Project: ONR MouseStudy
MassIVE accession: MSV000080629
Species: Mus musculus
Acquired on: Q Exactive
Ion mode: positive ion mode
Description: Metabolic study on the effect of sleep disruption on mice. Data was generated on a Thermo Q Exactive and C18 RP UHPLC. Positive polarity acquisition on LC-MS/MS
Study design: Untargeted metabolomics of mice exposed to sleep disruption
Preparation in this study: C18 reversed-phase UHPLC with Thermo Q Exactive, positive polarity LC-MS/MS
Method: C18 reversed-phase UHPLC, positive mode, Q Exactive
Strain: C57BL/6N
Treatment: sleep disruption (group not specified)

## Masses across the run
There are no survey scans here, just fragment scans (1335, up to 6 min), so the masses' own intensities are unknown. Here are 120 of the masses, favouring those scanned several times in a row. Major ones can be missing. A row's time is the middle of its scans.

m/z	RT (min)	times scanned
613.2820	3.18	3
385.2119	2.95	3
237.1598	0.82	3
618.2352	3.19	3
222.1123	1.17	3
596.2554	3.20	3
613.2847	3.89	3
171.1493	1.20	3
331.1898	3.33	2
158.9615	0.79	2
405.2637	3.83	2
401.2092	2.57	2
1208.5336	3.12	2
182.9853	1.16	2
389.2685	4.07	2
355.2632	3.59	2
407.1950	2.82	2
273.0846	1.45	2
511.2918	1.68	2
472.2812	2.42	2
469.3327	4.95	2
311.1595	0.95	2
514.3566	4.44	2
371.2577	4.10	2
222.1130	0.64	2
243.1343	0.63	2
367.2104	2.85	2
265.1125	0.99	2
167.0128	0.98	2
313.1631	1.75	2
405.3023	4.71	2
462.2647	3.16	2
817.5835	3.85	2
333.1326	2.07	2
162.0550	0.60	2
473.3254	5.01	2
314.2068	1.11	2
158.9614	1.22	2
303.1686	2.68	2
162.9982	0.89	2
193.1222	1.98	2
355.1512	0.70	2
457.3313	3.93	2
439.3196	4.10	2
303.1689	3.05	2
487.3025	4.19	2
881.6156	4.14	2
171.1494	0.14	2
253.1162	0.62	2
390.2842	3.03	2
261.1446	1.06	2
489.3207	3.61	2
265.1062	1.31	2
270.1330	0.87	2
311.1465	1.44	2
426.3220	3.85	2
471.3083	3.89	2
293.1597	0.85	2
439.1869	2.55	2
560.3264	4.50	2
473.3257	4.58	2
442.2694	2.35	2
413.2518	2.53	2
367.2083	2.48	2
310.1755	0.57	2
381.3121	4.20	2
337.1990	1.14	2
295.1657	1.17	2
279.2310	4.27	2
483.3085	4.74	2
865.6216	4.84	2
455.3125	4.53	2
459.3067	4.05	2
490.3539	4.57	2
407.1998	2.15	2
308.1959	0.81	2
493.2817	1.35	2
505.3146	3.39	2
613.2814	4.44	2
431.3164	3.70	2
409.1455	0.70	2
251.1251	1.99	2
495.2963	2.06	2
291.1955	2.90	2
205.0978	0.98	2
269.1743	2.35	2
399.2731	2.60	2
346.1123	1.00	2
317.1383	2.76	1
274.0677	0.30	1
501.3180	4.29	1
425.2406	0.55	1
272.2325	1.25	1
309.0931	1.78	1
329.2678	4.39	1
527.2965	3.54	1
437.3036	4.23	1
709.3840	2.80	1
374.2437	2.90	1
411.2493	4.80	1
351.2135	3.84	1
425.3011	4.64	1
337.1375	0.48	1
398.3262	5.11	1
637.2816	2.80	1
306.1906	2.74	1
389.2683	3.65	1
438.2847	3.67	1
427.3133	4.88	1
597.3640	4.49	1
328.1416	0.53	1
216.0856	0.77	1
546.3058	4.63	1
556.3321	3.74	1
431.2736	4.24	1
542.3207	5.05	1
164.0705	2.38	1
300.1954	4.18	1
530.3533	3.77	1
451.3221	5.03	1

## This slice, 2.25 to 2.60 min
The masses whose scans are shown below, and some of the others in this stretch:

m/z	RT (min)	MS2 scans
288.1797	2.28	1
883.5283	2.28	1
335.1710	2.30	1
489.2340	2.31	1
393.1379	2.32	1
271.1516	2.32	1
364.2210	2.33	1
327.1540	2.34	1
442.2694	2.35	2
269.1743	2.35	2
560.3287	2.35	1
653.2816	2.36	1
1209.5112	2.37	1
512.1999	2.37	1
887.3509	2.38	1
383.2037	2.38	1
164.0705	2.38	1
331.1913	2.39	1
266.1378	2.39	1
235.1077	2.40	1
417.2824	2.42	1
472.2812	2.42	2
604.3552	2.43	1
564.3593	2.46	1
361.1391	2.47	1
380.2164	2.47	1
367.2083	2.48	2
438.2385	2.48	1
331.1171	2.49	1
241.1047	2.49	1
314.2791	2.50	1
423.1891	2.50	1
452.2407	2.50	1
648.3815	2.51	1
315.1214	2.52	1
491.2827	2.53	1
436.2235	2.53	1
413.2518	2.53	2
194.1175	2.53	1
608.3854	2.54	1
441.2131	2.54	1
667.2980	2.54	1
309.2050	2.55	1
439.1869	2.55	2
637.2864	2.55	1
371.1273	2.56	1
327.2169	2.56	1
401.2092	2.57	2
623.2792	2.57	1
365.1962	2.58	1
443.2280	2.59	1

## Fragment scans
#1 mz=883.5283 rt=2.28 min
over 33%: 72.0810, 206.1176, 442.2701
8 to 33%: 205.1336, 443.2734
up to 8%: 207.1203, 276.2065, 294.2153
The ion is C50H71N6O8+.
Peak assignments:
442.2701 C25H36N3O4+
276.2065 C16H26N3O+
206.1176 C12H16NO2+
205.1336 C12H17N2O+
72.0810 C4H10N+

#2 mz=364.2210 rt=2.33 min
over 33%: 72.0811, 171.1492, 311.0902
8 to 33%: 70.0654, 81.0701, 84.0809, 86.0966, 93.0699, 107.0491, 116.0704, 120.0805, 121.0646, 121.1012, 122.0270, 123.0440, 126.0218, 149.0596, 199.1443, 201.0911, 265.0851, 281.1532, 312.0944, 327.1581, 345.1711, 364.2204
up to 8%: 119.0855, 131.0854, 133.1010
C19H30N3O4+; most likely C19H29N3O4 as [M+H]+. No structure assigned. Class: Polypeptides.
Candidates for C19H29N3O4 [M+H]+, with the chance of each:
Val-Val-Phe, CC(C)C(N)C(=O)NC(C(=O)NC(Cc1ccccc1)C(=O)O)C(C)C 44%
other 56%
Peak assignments:
364.2204 precursor
201.0911 C13H13O2+
199.1443 C10H19N2O2+
171.1492 C9H19N2O+
149.0596 C9H9O2+
131.0854 C10H11+
123.0440 C7H7O2+
121.0646 C8H9O+
120.0805 C8H10N+
119.0855 C9H11+
116.0704 C5H10NO2+
107.0491 C7H7O+
93.0699 C7H9+
86.0966 C5H12N+
84.0809 C5H10N+
81.0701 C6H9+
72.0811 C4H10N+
70.0654 C4H8N+

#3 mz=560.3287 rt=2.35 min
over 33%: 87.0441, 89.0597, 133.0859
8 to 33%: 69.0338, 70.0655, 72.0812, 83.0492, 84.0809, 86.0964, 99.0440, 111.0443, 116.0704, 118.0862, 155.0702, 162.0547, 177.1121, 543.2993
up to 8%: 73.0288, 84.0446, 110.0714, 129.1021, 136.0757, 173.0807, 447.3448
The ion is C24H50NO13+.
Peak assignments:
543.2993 C24H47O13+
177.1121 C8H17O4+
173.0807 C8H13O4+
162.0547 C9H8NO2+
155.0702 C8H11O3+
111.0443 C6H7O2+
99.0440 C5H7O2+
89.0597 C4H9O2+
87.0441 C4H7O2+
83.0492 C5H7O+
73.0288 C3H5O2+
69.0338 C4H5O+

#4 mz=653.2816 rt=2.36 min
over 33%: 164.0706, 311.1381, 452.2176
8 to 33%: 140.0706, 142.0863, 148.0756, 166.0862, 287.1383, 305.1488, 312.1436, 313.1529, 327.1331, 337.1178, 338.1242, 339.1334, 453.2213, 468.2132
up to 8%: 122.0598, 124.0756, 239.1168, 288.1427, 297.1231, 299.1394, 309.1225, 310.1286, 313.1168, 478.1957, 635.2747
Level 4: C36H39F3N2O6 | [M+H]+.
Peak assignments:
635.2747 C36H38F3N2O5+
310.1286 C15H20NO6+
287.1383 C16H19N2O3+
239.1168 C15H15N2O+
166.0862 C9H12NO2+
164.0706 C9H10NO2+
148.0756 C9H10NO+
142.0863 C7H12NO2+
140.0706 C7H10NO2+
124.0756 C7H10NO+
122.0598 C7H8NO+

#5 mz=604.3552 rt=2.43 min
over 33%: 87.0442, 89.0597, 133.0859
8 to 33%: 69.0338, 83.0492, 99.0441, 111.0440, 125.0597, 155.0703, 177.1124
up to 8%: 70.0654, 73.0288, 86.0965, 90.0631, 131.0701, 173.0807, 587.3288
C26H54NO14+; most likely C26H50O14 as [M+NH4]+. No structure assigned.
Peak assignments:
587.3288 C26H51O14+
177.1124 C8H17O4+
173.0807 C8H13O4+
155.0703 C8H11O3+
131.0701 C6H11O3+
125.0597 C7H9O2+
111.0440 C6H7O2+
99.0441 C5H7O2+
89.0597 C4H9O2+
87.0442 C4H7O2+
83.0492 C5H7O+
73.0288 C3H5O2+
69.0338 C4H5O+

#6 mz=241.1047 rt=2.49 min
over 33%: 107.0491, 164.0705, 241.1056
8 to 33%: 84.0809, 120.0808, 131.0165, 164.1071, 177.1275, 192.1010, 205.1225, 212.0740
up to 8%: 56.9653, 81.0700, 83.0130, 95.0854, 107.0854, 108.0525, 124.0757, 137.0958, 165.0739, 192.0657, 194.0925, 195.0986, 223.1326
Low-mass fragments fit 120.0808 C8H10N+, 95.0854 C7H11+, 84.0809 C5H10N+, 81.0700 C6H9+. Often a marker: 120.0808 (phenylalanine immonium); isomers are possible.

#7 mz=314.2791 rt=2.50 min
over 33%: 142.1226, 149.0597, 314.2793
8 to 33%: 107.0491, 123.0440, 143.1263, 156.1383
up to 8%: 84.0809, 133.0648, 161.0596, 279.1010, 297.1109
Ranked ion formulas (unconfirmed): C17H36N3O2+, score 0.78. The first would be C17H35N3O2 as [M+H]+. Assuming C17H36N3O2+: peaks explained: 156.1383 C9H18NO+, 149.0597 C9H9O2+, 142.1226 C8H16NO+, 133.0648 C9H9O+, 123.0440 C7H7O2+, 107.0491 C7H7O+, 84.0809 C5H10N+.

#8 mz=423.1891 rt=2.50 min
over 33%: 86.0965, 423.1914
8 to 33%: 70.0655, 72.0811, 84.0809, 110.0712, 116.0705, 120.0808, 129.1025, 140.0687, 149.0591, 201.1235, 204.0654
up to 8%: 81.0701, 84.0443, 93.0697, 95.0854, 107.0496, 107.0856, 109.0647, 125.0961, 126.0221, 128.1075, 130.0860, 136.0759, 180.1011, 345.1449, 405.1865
C22H28N2NaO5+; most likely C22H28N2O5 as [M+Na]+. No structure assigned. This ion alone may not settle the call.
Peak assignments:
423.1914 precursor
204.0654 C11H10NO3+
201.1235 C9H17N2O3+
180.1011 C10H14NO2+
149.0591 C9H9O2+
140.0687 C5H11NNaO2+
136.0759 C8H10NO+
130.0860 C6H12NO2+
129.1025 C6H13N2O+
128.1075 C7H14NO+
125.0961 C8H13O+
120.0808 C8H10N+
116.0705 C5H10NO2+
109.0647 C7H9O+
107.0856 C8H11+
107.0496 C7H7O+
95.0854 C7H11+
93.0697 C7H9+
86.0965 C5H12N+
84.0809 C5H10N+
84.0443 C4H6NO+
81.0701 C6H9+
72.0811 C4H10N+
70.0655 C4H8N+

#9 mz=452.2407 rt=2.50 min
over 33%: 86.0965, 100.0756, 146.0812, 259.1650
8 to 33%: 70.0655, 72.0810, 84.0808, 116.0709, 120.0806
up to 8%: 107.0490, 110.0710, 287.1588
C22H34N3O7+; most likely C22H33N3O7 as [M+H]+. No structure assigned. Class: Carboxylic acids and derivatives.
Peak assignments:
287.1588 C13H23N2O5+
259.1650 C12H23N2O4+
146.0812 C6H12NO3+
120.0806 C8H10N+
116.0709 C5H10NO2+
110.0710 C5H8N3+
107.0490 C7H7O+
100.0756 C5H10NO+
86.0965 C5H12N+
84.0808 C5H10N+
72.0810 C4H10N+
70.0655 C4H8N+

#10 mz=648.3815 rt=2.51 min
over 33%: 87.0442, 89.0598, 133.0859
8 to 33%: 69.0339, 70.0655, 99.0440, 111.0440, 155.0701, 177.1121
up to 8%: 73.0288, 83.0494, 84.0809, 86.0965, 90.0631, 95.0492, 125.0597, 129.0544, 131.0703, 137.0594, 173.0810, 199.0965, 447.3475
C28H58NO15+; most likely C28H54O15 as [M+NH4]+. No structure assigned.
Candidates for C28H54O15 [M+NH4]+, with the chance of each:
OCCOCCOCCOCCOCCOCCOC1COC2C(OCCOCCOCCOCCOCCO)COC12 (in silico) 14%
other 86%
Peak assignments:
199.0965 C10H15O4+
177.1121 C8H17O4+
173.0810 C8H13O4+
155.0701 C8H11O3+
137.0594 C8H9O2+
131.0703 C6H11O3+
129.0544 C6H9O3+
125.0597 C7H9O2+
111.0440 C6H7O2+
99.0440 C5H7O2+
95.0492 C6H7O+
89.0598 C4H9O2+
87.0442 C4H7O2+
83.0494 C5H7O+
73.0288 C3H5O2+
69.0339 C4H5O+

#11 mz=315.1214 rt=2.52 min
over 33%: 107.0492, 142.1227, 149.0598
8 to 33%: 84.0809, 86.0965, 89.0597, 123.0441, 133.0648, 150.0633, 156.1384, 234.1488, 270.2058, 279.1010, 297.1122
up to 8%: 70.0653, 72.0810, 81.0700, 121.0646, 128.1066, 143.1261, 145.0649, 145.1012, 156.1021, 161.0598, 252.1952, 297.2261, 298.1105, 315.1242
Neutral losses: 2 H2O to 279.1010. Low-mass fragments fit 156.1384 C9H18NO+, 142.1227 C8H16NO+, 89.0597 C4H9O2+, 86.0965 C5H12N+, 84.0809 C5H10N+, 72.0810 C4H10N+, 70.0653 C4H8N+.

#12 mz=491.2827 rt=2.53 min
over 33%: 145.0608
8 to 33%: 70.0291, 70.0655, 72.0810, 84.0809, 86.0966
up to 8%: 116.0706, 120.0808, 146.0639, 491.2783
Low-mass fragments fit 145.0608 C5H9N2O3+, 116.0706 C5H10NO2+, 86.0966 C5H12N+, 84.0809 C5H10N+, 72.0810 C4H10N+, 70.0655 C4H8N+, 70.0291 C3H4NO+.

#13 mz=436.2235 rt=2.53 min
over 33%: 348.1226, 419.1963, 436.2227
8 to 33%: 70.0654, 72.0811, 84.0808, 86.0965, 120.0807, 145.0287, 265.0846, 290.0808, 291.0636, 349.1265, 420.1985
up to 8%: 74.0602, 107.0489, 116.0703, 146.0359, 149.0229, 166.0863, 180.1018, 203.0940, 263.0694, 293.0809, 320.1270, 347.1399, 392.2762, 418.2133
C25H30N3O4+; most likely C25H29N3O4 as [M+H]+. No structure assigned.
Candidates for C25H29N3O4 [M+H]+, with the chance of each:
Cadabicine, O=C1C=Cc2ccc(O)c(c2)Oc2ccc(cc2)C=CC(=O)NCCCNCCCCN1 22%
O=C1C=Cc2ccc(cc2)Oc2cc(ccc2O)C=CC(=O)NCCCNCCCCN1 (in silico) 6%
other 72%
Peak assignments:
436.2227 precursor
419.1963 C25H27N2O4+
418.2133 C25H28N3O3+
348.1226 C21H18NO4+
347.1399 C21H19N2O3+
320.1270 C20H18NO3+
293.0809 C18H13O4+
290.0808 C18H12NO3+
263.0694 C17H11O3+
203.0940 C12H13NO2+•
180.1018 C10H14NO2+
166.0863 C9H12NO2+
149.0229 C8H5O3+
145.0287 C9H5O2+
120.0807 C8H10N+
116.0703 C5H10NO2+
107.0489 C7H7O+
86.0965 C5H12N+
84.0808 C5H10N+
74.0602 C3H8NO+
72.0811 C4H10N+
70.0654 C4H8N+

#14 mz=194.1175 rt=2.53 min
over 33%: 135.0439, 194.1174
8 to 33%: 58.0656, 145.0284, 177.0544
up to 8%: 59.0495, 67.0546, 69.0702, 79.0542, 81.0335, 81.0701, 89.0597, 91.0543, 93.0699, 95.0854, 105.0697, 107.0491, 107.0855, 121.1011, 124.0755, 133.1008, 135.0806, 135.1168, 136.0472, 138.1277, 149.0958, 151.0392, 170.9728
Best ion formula, uncertain: C11H16NO2+.
Candidates for C11H16NO2 [M]+, with the chance of each:
(4-carboxyphenyl)methyl-trimethylazanium, C[N+](C)(C)Cc1ccc(C(=O)O)cc1 16%
other 84%
Peak assignments:
194.1174 precursor
149.0958 C10H13O+
138.1277 C9H16N+
135.1168 C10H15+
135.0806 C9H11O+
135.0439 C8H7O2+
124.0755 C7H10NO+
107.0855 C8H11+
107.0491 C7H7O+
105.0697 C8H9+
95.0854 C7H11+
93.0699 C7H9+
91.0543 C7H7+
81.0701 C6H9+
81.0335 C5H5O+
79.0542 C6H7+
69.0702 C5H9+
67.0546 C5H7+
59.0495 C3H7O+
58.0656 C3H8N+

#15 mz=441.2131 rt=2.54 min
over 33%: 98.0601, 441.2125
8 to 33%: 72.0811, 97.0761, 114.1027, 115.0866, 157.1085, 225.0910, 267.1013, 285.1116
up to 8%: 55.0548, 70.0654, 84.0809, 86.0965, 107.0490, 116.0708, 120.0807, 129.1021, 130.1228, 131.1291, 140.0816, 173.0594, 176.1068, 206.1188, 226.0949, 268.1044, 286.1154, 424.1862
C23H29N4O5+; most likely C23H28N4O5 as [M+H]+. No structure assigned.
Candidates for C23H28N4O5 [M+H]+, with the chance of each:
N=C(N)NCCCCNC(=O)C1c2cc(CCC(=O)O)ccc2OC1c1ccc(O)cc1 (in silico) 13%
N=C(N)NCCCCNC(=O)C1C(c2ccc(O)cc2)C(C(=O)O)C1c1ccc(O)cc1 (in silico) 3%
other 84%
Peak assignments:
441.2125 precursor
424.1862 C23H26N3O5+
285.1116 C17H17O4+
267.1013 C17H15O3+
225.0910 C15H13O2+
176.1068 C11H14NO+
173.0594 C11H9O2+
157.1085 C6H13N4O+
140.0816 C6H10N3O+
131.1291 C5H15N4+
130.1228 C7H16NO+
129.1021 C6H13N2O+
120.0807 C8H10N+
116.0708 C5H10NO2+
115.0866 C5H11N2O+
114.1027 C5H12N3+
107.0490 C7H7O+
98.0601 C5H8NO+
97.0761 C5H9N2+
86.0965 C5H12N+
84.0809 C5H10N+
72.0811 C4H10N+
70.0654 C4H8N+
55.0548 C4H7+

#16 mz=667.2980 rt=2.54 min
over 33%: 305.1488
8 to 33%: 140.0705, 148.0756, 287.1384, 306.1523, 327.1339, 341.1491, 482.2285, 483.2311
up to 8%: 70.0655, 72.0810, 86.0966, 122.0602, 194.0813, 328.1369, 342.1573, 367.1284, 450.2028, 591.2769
C34H43N4O10+; most likely C34H42N4O10 as [M+H]+. No structure assigned.
Candidates for C34H42N4O10 [M+H]+, with the chance of each:
COC(=O)C1C(=O)c2c([nH]c(CC3NC(=O)C(C)=C3CCO)c2C)C1c1[nH]c(CC2NC(=O)C(C(O)CO)=C2C)c(C)c1CCC(=O)O (in silico) 7%
Cc1c(C=O)[nH]c(Cc2[nH]c3c(c2C)C(=O)C(C(=O)O)C3c2[nH]c(CC3NC(=O)C(C(O)CO)C3C)c(C)c2CCC(=O)O)c1CCO (in silico) 3%
other 90%
Peak assignments:
482.2285 C26H32N3O6+
450.2028 C25H28N3O5+
367.1284 C20H19N2O5+
341.1491 C19H21N2O4+
327.1339 C18H19N2O4+
305.1488 C16H21N2O4+
287.1384 C16H19N2O3+
194.0813 C10H12NO3+
148.0756 C9H10NO+
140.0705 C7H10NO2+
122.0602 C7H8NO+
86.0966 C5H12N+
72.0810 C4H10N+
70.0655 C4H8N+

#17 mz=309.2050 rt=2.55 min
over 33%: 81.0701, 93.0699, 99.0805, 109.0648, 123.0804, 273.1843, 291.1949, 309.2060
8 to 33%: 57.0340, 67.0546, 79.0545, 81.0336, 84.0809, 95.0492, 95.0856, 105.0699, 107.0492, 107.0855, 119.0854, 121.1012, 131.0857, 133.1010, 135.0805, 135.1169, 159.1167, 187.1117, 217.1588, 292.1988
Neutral losses: H2O to 291.1949, 2 H2O to 273.1843. Low-mass fragments fit 159.1167 C12H15+, 135.1169 C10H15+, 131.0857 C10H11+, 119.0854 C9H11+, 107.0855 C8H11+, 105.0699 C8H9+, 95.0856 C7H11+, 93.0699 C7H9+, 84.0809 C5H10N+, 81.0701 C6H9+, 81.0336 C5H5O+, 79.0545 C6H7+, 67.0546 C5H7+, 57.0340 C3H5O+. Often a marker: 84.0809 (lysine or pipecolate immonium); isomers are possible.

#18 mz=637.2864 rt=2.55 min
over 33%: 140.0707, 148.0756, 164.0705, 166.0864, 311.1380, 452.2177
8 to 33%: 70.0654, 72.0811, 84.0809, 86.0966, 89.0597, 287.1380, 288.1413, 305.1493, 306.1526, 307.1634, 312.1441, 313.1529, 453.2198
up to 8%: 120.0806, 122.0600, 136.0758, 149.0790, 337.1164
Best ion formula, uncertain: C33H41N4O9+.
Peak assignments:
452.2177 C25H30N3O5+
337.1164 C19H17N2O4+
313.1529 C18H21N2O3+
311.1380 C18H19N2O3+
307.1634 C16H23N2O4+
305.1493 C16H21N2O4+
287.1380 C16H19N2O3+
166.0864 C9H12NO2+
164.0705 C9H10NO2+
148.0756 C9H10NO+
140.0707 C7H10NO2+
136.0758 C8H10NO+
122.0600 C7H8NO+
120.0806 C8H10N+
86.0966 C5H12N+
84.0809 C5H10N+
72.0811 C4H10N+
70.0654 C4H8N+

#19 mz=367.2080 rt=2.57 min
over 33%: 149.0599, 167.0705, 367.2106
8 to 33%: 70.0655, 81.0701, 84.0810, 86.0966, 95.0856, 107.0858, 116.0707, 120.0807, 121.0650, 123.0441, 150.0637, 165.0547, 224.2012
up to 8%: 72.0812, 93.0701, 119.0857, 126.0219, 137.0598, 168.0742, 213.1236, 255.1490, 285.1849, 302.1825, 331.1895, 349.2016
Low-mass fragments fit 123.0441 C7H7O2+, 121.0650 C8H9O+, 120.0807 C8H10N+, 119.0857 C9H11+, 116.0707 C5H10NO2+, 107.0858 C8H11+, 95.0856 C7H11+, 93.0701 C7H9+, 86.0966 C5H12N+, 84.0810 C5H10N+, 81.0701 C6H9+, 72.0812 C4H10N+, 70.0655 C4H8N+. Often a marker: 86.0966 (leucine or isoleucine immonium), 84.0810 (lysine or pipecolate immonium), 70.0655 (proline immonium); isomers are possible. Ranked ion formulas (unconfirmed): C15H31N2O8+, score 0.11.

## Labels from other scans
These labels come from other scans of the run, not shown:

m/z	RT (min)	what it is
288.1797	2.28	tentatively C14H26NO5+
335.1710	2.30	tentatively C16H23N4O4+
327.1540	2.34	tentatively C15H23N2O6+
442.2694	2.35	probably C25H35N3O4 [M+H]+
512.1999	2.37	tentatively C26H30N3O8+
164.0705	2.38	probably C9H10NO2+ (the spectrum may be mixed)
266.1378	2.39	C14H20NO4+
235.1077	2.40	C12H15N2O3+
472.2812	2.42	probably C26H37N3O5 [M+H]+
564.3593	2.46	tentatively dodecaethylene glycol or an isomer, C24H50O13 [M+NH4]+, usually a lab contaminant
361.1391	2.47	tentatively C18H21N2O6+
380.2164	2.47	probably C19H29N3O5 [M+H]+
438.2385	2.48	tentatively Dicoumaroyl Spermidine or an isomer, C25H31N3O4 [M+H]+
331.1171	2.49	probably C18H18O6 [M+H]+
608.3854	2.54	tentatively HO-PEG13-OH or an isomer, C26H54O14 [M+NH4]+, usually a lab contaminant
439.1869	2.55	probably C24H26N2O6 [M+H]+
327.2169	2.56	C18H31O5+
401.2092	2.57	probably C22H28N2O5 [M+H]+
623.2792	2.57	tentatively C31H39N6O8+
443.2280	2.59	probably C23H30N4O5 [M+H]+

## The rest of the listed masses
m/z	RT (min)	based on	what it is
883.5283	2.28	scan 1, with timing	probably [2M+H]+ of the molecule that gives 442.2694 (C25H35N3O4)
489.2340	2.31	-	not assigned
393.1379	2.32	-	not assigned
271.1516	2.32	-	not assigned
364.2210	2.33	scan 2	probably C19H29N3O4 [M+H]+
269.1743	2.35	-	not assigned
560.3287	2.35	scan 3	C24H50NO13+, in a PEG-type series, so probably a contaminant
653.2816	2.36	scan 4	probably C36H39F3N2O6 [M+H]+
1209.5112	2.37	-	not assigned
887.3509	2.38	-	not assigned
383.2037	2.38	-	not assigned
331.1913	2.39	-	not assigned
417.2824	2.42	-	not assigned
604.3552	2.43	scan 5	probably C26H50O14 [M+NH4]+, in a PEG-type series, so probably a contaminant
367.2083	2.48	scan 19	not assigned
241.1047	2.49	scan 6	not assigned
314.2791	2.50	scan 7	not assigned
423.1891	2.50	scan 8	probably C22H28N2O5 [M+Na]+
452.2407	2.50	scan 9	probably C22H33N3O7 [M+H]+
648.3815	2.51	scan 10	probably C28H54O15 [M+NH4]+, in a PEG-type series, so probably a contaminant
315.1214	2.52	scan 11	not assigned
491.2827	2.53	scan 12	not assigned
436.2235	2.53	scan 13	probably C25H29N3O4 [M+H]+
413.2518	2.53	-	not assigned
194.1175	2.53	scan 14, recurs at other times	tentatively C11H16NO2+ (perhaps background, or a peak's tail)
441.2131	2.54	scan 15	probably C23H28N4O5 [M+H]+
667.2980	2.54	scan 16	probably C34H42N4O10 [M+H]+
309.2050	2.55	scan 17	not assigned
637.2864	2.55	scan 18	tentatively C33H41N4O9+
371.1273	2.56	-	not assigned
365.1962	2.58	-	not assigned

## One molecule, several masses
- At 2.35 min, 2 masses probably come from one molecule, C25H35N3O4: 442.2694 [M+H]+ and 883.5283 [2M+H]+.